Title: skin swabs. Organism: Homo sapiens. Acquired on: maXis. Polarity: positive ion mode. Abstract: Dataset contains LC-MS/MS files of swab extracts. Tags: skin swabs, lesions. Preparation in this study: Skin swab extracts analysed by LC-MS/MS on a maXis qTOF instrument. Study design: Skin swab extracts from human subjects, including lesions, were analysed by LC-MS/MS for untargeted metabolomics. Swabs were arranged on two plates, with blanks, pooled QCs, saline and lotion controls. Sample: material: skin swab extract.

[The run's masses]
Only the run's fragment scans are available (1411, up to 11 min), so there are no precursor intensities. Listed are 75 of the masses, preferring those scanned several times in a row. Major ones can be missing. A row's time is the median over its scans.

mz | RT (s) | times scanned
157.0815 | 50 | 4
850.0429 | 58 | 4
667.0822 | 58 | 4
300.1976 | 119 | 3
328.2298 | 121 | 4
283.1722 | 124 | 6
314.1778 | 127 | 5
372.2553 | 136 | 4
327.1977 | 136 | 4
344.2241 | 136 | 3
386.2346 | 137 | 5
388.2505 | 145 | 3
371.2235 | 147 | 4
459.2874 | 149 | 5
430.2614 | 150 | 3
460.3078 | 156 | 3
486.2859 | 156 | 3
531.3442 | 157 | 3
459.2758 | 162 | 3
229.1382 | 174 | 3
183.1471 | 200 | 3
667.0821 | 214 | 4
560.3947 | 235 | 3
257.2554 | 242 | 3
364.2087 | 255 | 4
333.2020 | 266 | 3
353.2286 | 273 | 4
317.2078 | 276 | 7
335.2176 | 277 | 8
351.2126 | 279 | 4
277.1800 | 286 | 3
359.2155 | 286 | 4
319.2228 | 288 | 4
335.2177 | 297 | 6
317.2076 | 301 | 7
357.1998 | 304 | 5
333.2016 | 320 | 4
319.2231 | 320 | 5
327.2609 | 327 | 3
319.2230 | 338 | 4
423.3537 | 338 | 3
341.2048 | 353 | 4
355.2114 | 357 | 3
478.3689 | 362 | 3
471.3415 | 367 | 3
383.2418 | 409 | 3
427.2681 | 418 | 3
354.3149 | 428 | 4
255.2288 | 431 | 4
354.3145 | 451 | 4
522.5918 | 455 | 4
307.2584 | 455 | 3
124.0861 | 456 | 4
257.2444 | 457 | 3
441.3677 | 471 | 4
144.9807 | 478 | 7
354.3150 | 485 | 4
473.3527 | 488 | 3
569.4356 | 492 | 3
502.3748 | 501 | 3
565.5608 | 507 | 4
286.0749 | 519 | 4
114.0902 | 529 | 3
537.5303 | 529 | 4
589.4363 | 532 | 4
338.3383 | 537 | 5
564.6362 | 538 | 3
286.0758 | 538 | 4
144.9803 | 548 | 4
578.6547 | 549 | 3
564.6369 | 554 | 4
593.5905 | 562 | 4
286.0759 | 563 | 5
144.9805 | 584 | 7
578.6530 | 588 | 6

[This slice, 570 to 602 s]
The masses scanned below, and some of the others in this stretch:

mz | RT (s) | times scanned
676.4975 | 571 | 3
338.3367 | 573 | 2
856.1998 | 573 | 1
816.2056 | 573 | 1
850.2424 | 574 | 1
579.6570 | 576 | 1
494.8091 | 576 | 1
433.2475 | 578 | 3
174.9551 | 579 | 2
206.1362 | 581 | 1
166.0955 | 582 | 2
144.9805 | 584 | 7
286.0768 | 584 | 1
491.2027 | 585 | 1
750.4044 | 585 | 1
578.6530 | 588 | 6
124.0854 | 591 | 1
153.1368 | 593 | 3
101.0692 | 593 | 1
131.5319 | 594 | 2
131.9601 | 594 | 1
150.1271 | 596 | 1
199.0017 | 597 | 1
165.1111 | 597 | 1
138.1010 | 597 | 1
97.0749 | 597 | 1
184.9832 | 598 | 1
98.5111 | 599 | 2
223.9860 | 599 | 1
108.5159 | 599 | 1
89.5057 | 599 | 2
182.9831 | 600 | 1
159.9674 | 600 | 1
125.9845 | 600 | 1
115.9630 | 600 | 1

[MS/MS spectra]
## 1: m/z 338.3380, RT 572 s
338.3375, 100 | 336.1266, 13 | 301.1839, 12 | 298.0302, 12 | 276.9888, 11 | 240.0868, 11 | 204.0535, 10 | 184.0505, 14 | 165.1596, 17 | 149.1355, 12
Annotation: Best ion formula, uncertain: C22H44NO+. This scan alone may not settle the call. Some main peaks are unassigned, so the spectrum may be mixed.

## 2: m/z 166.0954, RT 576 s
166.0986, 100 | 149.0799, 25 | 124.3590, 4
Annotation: Best ion formula, uncertain: C8H12N3O+. This scan alone may not settle the call.

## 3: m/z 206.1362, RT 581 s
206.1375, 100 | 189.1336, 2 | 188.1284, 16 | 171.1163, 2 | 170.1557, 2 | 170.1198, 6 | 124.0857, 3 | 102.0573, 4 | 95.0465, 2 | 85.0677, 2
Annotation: Composition C9H20NO4+; not identified further. This scan alone may not settle the call.

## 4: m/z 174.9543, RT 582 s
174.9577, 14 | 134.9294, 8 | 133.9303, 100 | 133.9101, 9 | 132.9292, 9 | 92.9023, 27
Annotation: Likely inorganic or metal-containing ion.

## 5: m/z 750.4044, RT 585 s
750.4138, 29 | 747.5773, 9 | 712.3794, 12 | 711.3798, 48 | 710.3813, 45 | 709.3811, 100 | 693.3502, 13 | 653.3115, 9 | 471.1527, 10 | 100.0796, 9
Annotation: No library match. Tentative formulas, best first: C39H60NO13+ 0.18.

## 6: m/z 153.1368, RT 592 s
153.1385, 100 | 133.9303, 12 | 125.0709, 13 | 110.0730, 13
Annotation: Best ion formula, uncertain: C9H17N2+. This scan alone may not settle the call.

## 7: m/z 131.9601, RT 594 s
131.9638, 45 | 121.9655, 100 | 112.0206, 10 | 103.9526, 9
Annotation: Likely inorganic or metal-containing ion. This scan alone may not settle the call.

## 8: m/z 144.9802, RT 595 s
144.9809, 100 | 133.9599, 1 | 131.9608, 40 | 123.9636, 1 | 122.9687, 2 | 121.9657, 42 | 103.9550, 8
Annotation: Likely inorganic or metal-containing ion.

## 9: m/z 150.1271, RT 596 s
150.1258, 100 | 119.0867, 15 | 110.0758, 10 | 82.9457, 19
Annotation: Best ion formula, uncertain: C10H16N+.

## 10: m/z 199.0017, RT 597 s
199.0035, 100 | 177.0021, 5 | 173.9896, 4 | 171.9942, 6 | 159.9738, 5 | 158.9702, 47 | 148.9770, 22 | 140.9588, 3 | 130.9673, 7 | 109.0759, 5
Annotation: Likely inorganic or metal-containing ion. This scan alone may not settle the call.

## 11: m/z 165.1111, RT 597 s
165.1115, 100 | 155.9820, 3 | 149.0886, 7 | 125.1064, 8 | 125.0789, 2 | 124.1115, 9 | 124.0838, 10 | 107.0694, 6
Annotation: Ion C6H14N4Na+, likely [M+Na]+ of C6H14N4; structure open. This scan alone may not settle the call.
Peak formulas, by exact mass:
- m/z 165.1115 C6H14N4Na+ precursor
- m/z 125.1064 C5H14N2Na+ loss of CN2
- m/z 124.0838 C4H11N3Na+ loss of C2H3N

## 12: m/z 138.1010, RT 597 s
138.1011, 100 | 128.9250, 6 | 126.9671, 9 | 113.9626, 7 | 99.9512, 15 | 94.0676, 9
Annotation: Best ion formula, uncertain: C7H12N3+. This scan alone may not settle the call.

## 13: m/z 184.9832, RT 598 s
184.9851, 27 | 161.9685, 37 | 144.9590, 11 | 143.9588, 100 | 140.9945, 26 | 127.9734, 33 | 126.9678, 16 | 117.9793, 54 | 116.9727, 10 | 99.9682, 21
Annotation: Likely inorganic or metal-containing ion.

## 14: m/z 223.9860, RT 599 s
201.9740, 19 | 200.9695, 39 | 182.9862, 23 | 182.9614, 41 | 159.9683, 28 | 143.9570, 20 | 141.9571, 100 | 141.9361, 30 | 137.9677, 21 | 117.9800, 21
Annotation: Likely inorganic or metal-containing ion. This scan alone may not settle the call.

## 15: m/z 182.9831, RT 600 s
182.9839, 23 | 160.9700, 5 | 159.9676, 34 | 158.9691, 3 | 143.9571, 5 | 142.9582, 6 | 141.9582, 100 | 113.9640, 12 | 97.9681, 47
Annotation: Likely inorganic or metal-containing ion.

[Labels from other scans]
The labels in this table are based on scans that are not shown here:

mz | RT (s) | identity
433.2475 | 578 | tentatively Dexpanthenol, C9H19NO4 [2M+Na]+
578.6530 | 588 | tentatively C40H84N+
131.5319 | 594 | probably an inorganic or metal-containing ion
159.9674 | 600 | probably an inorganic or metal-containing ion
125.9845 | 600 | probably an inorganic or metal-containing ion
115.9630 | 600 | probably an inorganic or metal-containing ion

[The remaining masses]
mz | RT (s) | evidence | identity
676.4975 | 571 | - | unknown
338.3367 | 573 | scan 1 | tentatively C22H44NO+ (the spectrum may be mixed)
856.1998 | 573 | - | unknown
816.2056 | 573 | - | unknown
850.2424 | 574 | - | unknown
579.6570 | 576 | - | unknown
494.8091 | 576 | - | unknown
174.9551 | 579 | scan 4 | probably an inorganic or metal-containing ion
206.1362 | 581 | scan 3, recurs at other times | probably C9H20NO4+ (perhaps background, or a peak's tail)
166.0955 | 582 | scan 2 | tentatively C8H12N3O+
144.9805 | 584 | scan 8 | probably an inorganic or metal-containing ion
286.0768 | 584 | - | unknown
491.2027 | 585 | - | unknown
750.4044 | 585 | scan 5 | unknown
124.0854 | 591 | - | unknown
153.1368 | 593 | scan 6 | tentatively C9H17N2+
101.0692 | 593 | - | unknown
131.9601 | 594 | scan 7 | probably an inorganic or metal-containing ion
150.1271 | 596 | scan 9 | tentatively C10H16N+
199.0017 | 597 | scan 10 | probably an inorganic or metal-containing ion
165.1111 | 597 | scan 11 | probably C6H14N4 [M+Na]+
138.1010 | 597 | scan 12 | tentatively C7H12N3+
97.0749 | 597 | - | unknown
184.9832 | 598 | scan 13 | probably an inorganic or metal-containing ion
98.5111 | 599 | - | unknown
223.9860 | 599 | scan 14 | probably an inorganic or metal-containing ion
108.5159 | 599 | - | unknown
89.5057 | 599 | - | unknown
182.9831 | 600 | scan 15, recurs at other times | probably an inorganic or metal-containing ion (perhaps background, or a peak's tail)